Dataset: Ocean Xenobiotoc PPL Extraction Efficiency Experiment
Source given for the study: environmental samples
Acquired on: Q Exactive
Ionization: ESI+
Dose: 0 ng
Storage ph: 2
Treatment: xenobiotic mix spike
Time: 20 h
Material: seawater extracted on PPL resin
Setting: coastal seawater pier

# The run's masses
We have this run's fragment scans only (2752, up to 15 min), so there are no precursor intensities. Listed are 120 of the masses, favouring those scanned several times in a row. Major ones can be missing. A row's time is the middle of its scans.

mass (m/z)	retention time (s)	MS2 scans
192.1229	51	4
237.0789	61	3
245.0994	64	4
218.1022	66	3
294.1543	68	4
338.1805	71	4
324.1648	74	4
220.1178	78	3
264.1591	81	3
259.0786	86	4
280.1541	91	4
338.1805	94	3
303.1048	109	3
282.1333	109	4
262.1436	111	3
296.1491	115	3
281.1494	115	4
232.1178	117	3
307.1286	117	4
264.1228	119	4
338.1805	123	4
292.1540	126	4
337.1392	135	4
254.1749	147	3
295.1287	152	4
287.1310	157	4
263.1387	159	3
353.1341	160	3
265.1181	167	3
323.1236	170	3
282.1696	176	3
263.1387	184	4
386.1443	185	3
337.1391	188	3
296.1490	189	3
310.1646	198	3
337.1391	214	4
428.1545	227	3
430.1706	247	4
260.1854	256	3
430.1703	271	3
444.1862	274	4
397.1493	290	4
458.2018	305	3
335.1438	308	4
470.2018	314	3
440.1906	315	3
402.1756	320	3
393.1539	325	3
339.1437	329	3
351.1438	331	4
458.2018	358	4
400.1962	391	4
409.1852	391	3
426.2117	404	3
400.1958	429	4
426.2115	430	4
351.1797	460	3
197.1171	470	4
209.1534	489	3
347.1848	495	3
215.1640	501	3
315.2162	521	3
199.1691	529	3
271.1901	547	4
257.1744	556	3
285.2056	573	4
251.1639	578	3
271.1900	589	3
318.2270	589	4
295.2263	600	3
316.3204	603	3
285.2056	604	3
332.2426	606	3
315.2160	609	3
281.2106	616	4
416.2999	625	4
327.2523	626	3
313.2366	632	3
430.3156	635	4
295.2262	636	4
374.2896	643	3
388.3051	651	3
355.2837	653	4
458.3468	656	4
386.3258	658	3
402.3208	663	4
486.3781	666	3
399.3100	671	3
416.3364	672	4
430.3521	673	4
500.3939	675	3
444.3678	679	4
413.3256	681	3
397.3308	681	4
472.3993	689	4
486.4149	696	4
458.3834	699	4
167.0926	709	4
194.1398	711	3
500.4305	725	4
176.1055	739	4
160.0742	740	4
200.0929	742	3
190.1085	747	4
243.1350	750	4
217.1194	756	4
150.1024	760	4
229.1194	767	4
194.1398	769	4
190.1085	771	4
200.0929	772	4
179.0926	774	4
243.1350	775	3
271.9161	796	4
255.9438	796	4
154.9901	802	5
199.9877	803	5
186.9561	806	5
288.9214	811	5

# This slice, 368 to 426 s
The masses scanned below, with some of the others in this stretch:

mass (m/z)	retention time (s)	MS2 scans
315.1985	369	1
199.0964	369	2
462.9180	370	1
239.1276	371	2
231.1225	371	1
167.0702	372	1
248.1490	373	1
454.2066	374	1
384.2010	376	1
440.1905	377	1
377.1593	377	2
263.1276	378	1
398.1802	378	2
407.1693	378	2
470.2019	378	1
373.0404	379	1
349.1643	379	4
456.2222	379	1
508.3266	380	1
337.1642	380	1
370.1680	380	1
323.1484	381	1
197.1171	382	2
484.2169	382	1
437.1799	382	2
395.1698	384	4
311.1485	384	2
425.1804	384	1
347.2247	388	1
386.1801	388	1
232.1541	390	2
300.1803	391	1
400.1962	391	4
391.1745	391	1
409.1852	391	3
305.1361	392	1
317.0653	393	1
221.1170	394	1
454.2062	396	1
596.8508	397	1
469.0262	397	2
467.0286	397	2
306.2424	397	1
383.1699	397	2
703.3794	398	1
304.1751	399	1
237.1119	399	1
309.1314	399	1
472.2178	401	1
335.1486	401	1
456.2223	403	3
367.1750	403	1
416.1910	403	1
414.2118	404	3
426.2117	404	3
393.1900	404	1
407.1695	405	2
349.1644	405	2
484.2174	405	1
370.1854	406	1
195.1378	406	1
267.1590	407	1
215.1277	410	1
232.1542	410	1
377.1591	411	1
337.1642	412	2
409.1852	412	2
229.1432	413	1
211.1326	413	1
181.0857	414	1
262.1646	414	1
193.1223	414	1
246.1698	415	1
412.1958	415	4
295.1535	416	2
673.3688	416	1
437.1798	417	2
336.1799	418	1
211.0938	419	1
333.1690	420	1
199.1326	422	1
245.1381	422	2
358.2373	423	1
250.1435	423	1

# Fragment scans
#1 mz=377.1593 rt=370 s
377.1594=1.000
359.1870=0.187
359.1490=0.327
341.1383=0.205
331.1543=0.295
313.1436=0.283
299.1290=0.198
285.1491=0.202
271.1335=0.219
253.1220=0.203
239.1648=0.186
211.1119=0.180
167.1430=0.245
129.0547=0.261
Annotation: Composition C20H25O7+; not identified further.

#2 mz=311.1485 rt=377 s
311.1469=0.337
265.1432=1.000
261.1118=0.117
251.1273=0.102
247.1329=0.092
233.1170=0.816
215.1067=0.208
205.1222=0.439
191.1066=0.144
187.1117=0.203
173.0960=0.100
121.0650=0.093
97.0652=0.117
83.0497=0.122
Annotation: C16H23O6+; most likely C16H22O6 as [M+H]+. No structure assigned.

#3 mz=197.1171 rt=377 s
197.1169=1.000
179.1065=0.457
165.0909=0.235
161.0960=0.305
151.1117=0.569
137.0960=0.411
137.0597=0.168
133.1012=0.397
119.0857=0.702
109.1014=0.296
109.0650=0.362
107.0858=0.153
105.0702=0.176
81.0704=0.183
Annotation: Composition C11H17O3+; not identified further.

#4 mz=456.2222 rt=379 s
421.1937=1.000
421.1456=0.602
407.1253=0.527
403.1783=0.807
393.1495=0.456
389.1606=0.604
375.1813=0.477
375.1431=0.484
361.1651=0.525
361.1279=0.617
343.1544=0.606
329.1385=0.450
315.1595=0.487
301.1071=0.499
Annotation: Composition C22H34NO9+; not identified further.

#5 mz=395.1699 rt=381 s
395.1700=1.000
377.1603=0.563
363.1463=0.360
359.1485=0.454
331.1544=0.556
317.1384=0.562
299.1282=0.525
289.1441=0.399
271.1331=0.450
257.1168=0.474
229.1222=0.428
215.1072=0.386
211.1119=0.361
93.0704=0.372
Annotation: Composition C20H27O8+; not identified further.

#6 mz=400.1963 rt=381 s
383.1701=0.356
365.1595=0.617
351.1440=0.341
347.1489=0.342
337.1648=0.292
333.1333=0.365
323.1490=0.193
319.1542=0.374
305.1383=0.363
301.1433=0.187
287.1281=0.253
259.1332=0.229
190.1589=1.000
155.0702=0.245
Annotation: Composition C19H30NO8+; not identified further.

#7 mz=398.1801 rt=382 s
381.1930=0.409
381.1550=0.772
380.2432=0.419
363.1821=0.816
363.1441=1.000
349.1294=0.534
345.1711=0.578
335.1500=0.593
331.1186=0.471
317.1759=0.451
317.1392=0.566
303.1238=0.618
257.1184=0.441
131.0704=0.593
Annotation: C19H28NO8+; most likely C19H24O8 as [M+NH4]+. No structure assigned.

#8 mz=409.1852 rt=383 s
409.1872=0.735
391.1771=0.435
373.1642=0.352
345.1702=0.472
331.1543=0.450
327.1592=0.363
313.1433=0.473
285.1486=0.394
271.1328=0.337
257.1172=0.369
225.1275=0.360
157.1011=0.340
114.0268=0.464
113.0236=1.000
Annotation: C21H29O8+; most likely C21H28O8 as [M+H]+. No structure assigned.

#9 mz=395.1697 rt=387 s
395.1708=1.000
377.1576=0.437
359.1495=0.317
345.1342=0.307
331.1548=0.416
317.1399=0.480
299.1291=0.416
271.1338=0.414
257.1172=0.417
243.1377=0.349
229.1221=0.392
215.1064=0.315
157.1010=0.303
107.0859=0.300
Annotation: C20H27O8+; most likely C20H26O8 as [M+H]+. No structure assigned.

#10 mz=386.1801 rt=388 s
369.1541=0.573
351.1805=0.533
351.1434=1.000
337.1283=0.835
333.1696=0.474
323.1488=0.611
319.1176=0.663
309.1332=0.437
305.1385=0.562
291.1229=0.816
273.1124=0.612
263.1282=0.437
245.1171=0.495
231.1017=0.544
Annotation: Losses from the precursor: NH3 to 369.1541, H2O + NH3 to 351.1434. C18H28NO8+; most likely C18H24O8 as [M+NH4]+. No structure assigned.

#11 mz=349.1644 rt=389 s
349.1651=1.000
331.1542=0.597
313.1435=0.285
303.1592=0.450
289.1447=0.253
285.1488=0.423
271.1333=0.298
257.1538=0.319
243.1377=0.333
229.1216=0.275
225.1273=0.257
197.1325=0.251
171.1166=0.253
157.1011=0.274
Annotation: Composition C19H25O6+; not identified further.

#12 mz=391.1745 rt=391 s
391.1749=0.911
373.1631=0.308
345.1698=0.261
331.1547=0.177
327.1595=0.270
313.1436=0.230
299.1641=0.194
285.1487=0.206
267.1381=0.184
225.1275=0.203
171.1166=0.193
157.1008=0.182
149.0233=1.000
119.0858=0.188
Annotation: Elutes with scan 8, and together they fit one molecule, C21H28O8, as [M+H]+ there and [M+H-H2O]+ here. The ion is then C21H27O7+.
Candidates for C21H26O7 [M+H]+, with the chance of each: Salvinorin B, COC(=O)C1CC(O)C(=O)C2C1(C)CCC1C(=O)OC(c3ccoc3)CC12C 18%; none of these 82%

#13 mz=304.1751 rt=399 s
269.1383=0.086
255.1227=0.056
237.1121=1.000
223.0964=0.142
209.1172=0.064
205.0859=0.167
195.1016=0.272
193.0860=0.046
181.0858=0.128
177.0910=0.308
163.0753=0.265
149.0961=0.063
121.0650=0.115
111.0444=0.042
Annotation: C14H26NO6+; most likely C14H22O6 as [M+NH4]+. No structure assigned.

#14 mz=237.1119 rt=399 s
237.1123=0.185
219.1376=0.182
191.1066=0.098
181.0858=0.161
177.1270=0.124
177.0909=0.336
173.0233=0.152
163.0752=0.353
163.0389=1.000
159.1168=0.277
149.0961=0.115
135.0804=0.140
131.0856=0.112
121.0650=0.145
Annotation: Composition C13H17O4+; not identified further.

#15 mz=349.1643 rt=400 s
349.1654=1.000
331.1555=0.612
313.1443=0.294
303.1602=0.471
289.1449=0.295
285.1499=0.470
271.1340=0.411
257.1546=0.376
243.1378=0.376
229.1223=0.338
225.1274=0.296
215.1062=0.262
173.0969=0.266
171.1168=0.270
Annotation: Composition C19H25O6+; not identified further.

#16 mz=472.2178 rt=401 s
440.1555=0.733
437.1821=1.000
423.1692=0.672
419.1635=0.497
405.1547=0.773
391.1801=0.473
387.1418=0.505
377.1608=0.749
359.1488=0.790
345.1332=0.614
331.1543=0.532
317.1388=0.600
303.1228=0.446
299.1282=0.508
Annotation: C22H34NO10+; most likely C22H30O10 as [M+NH4]+. No structure assigned.

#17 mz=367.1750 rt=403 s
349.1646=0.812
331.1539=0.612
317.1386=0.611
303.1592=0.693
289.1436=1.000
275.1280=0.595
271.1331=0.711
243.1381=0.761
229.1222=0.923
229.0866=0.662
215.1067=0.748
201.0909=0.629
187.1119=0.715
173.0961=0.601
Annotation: C19H27O7+; most likely C19H26O7 as [M+H]+. No structure assigned.

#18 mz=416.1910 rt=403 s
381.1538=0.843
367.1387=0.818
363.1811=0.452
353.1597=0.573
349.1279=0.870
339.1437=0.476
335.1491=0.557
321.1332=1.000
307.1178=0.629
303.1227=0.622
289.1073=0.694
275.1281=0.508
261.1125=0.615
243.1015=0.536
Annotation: C19H30NO9+; most likely C19H26O9 as [M+NH4]+. No structure assigned.

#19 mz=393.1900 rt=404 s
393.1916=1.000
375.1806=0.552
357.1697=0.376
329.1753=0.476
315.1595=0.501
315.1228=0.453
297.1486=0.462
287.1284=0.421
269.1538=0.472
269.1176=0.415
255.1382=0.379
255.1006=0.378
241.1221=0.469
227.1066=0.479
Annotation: C21H29O7+; most likely C21H28O7 as [M+H]+. No structure assigned.

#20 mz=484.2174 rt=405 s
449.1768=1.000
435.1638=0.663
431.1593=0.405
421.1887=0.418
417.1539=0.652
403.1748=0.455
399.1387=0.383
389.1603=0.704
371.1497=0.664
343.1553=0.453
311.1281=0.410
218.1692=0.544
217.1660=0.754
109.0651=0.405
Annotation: Composition C23H34NO10+; not identified further.

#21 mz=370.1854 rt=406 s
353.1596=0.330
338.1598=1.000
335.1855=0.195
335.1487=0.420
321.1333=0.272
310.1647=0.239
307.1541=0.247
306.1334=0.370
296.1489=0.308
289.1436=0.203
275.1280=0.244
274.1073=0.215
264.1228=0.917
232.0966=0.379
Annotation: Composition C18H28NO7+; not identified further.

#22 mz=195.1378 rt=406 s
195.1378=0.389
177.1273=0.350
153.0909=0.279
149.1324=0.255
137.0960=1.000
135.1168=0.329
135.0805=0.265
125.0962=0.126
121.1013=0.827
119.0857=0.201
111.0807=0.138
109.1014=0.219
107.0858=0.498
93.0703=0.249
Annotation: Composition C12H19O2+; not identified further.

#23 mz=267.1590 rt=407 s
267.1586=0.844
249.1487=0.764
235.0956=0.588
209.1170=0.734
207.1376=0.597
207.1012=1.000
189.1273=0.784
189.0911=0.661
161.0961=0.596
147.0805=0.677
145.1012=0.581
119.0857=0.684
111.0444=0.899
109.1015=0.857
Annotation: Composition C15H23O4+; not identified further.

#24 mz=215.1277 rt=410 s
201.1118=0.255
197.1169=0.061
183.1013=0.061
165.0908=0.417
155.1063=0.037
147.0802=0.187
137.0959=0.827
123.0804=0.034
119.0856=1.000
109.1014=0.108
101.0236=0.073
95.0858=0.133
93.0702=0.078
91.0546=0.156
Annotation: C11H19O4+; most likely C11H18O4 as [M+H]+. No structure assigned.
Candidates for C11H18O4 [M+H]+, with the chance of each: 3-cyclohexyl-4-methoxy-4-oxobutanoic acid, COC(=O)C(CC(=O)O)C1CCCCC1 8%; 2-(cyclohexylmethyl)-3-methoxy-3-oxopropanoic acid, COC(=O)C(CC1CCCCC1)C(=O)O 4%; none of these 88%

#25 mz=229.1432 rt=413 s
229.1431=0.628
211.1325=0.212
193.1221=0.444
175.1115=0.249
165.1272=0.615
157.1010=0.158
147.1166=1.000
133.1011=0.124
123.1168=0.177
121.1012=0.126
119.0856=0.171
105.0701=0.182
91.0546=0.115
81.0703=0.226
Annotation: Losses from the precursor: H2O to 211.1325, 2 H2O to 193.1221, 3 H2O to 175.1115, CH2O2 + H2O to 165.1272. Tentatively the lipid FA 12:2;O2 (C12H20O4, [M+H]+).

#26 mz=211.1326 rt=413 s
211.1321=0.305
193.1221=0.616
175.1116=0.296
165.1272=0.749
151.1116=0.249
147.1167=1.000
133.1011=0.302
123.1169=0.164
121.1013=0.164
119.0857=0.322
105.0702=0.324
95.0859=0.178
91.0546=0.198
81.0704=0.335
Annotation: Appears at about the same time as scan 25, and together they fit one molecule, C12H20O4, as [M+H]+ there and [M+H-H2O]+ here. That would make the ion C12H19O3+.

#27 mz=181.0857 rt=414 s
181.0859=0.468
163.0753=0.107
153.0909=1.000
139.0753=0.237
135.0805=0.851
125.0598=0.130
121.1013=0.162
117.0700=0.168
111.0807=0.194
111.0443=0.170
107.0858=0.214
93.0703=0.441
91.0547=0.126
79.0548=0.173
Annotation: Composition C10H13O3+; not identified further.

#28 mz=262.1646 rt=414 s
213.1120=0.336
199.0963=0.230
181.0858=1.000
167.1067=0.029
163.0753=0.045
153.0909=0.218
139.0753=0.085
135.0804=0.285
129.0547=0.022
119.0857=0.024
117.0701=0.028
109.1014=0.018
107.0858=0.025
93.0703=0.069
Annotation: C12H24NO5+; most likely C12H20O5 as [M+NH4]+. No structure assigned.

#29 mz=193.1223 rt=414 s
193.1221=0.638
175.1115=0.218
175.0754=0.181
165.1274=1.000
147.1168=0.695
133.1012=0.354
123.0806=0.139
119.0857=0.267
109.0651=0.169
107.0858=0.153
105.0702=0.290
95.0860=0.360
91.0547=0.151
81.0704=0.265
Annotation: Comes out with scan 25, and together they fit one molecule, C12H20O4, as [M+H]+ there and [M+H-2H2O]+ here. The ion is then C12H17O2+.

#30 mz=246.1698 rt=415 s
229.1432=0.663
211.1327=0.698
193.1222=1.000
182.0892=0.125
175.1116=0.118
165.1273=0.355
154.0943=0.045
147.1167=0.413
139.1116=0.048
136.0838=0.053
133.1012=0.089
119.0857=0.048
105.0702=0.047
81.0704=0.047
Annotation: Elutes with scan 25, and the two masses fit one molecule, C12H20O4, as [M+H]+ there and [M+NH4]+ here. So this ion is probably C12H24NO4+.

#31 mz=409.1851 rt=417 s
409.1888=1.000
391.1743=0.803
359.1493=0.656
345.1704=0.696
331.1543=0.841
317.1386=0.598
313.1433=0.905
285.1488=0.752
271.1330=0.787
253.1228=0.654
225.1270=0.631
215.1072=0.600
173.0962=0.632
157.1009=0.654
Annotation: C21H29O8+; most likely C21H28O8 as [M+H]+. No structure assigned.

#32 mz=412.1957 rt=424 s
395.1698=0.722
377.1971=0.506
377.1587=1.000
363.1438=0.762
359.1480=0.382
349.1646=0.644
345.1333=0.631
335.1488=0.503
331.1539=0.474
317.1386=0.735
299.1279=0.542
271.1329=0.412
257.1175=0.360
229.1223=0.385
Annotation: Losses from the precursor: NH3 to 395.1698. C20H30NO8+; most likely C20H26O8 as [M+NH4]+. No structure assigned.

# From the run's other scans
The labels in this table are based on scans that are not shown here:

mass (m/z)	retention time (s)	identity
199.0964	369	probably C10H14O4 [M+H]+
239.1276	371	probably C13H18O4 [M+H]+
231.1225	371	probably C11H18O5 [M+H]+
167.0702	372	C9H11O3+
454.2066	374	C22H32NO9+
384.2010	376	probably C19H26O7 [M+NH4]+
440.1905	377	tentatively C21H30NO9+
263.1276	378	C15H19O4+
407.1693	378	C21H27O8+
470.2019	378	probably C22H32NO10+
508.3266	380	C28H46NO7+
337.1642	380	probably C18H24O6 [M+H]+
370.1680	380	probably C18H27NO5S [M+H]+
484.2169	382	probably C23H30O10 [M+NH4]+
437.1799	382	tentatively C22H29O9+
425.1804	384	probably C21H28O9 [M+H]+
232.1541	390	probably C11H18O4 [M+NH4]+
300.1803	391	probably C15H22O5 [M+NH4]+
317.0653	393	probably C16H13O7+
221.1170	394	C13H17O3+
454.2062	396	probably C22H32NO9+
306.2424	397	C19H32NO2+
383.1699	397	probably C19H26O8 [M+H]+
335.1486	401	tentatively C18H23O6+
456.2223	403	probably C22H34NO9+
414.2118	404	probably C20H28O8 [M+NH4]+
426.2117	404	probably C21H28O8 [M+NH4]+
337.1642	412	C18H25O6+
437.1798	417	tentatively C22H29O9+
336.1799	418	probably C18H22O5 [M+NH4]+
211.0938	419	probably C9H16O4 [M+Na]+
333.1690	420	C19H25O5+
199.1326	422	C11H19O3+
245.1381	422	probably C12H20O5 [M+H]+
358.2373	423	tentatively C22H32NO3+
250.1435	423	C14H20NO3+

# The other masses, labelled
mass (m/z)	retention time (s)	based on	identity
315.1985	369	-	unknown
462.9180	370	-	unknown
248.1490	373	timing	probably [M+NH4]+ of the molecule that gives 231.1225 (C11H18O5)
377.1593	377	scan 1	C20H25O7+
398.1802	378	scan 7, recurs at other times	probably C19H24O8 [M+NH4]+ (perhaps background, or a peak's tail)
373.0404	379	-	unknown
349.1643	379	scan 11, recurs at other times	C19H25O6+ (perhaps background, or a peak's tail)
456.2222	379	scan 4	probably C22H34NO9+
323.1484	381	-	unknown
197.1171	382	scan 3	C11H17O3+
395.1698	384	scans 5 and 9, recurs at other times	probably C20H26O8 [M+H]+ (perhaps background, or a peak's tail)
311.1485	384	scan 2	probably C16H22O6 [M+H]+
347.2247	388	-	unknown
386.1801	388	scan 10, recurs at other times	probably C18H24O8 [M+NH4]+ (perhaps background, or a peak's tail)
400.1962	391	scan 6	C19H30NO8+
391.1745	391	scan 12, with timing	probably [M+H-H2O]+ of the molecule that gives 409.1852 (C21H28O8)
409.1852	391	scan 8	probably C21H28O8 [M+H]+
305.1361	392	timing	probably [M+Na]+ of the molecule that gives 300.1803 (C15H22O5)
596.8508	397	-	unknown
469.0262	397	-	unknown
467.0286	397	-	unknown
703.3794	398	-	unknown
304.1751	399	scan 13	probably C14H22O6 [M+NH4]+
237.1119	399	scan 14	C13H17O4+
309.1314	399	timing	probably [M+Na]+ of the molecule that gives 304.1751 (C14H22O6)
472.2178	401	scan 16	probably C22H30O10 [M+NH4]+
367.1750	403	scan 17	probably C19H26O7 [M+H]+
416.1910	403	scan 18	probably C19H26O9 [M+NH4]+
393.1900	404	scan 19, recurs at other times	probably C21H28O7 [M+H]+ (perhaps background, or a peak's tail)
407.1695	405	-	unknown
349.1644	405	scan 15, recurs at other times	C19H25O6+ (perhaps background, or a peak's tail)
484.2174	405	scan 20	C23H34NO10+
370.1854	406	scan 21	C18H28NO7+
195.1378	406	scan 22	C12H19O2+
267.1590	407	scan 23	C15H23O4+
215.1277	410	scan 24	probably C11H18O4 [M+H]+
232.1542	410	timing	probably [M+NH4]+ of the molecule that gives 215.1277 (C11H18O4)
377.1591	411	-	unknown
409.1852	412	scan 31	probably C21H28O8 [M+H]+
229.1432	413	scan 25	tentatively FA 12:2;O2, C12H20O4 [M+H]+
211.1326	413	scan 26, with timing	probably [M+H-H2O]+ of the molecule that gives 229.1432 (tentatively FA 12:2;O2)
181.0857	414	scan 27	C10H13O3+
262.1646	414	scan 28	probably C12H20O5 [M+NH4]+
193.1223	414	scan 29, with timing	probably [M+H-2H2O]+ of the molecule that gives 229.1432 (tentatively FA 12:2;O2)
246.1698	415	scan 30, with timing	probably [M+NH4]+ of the molecule that gives 229.1432 (tentatively FA 12:2;O2)
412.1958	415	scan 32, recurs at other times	probably C20H26O8 [M+NH4]+ (perhaps background, or a peak's tail)
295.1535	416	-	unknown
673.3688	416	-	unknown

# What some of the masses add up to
- At 371 s, 2 masses probably come from one molecule, C11H18O5: 231.1225 [M+H]+ and 248.1490 [M+NH4]+.
- At 391 s, 2 masses probably come from one molecule, C15H22O5: 300.1803 [M+NH4]+ and 305.1361 [M+Na]+.
- At 391 s, 2 masses probably come from one molecule, C21H28O8: 409.1852 [M+H]+ and 391.1745 [M+H-H2O]+.
- At 399 s, 2 masses probably come from one molecule, C14H22O6: 304.1751 [M+NH4]+ and 309.1314 [M+Na]+.
- At 410 s, 2 masses probably come from one molecule, C11H18O4: 215.1277 [M+H]+ and 232.1542 [M+NH4]+.
- At 413 s, 4 masses probably come from one molecule, tentatively FA 12:2;O2 (C12H20O4): 229.1432 [M+H]+, 246.1698 [M+NH4]+, 211.1326 [M+H-H2O]+ and 193.1223 [M+H-2H2O]+.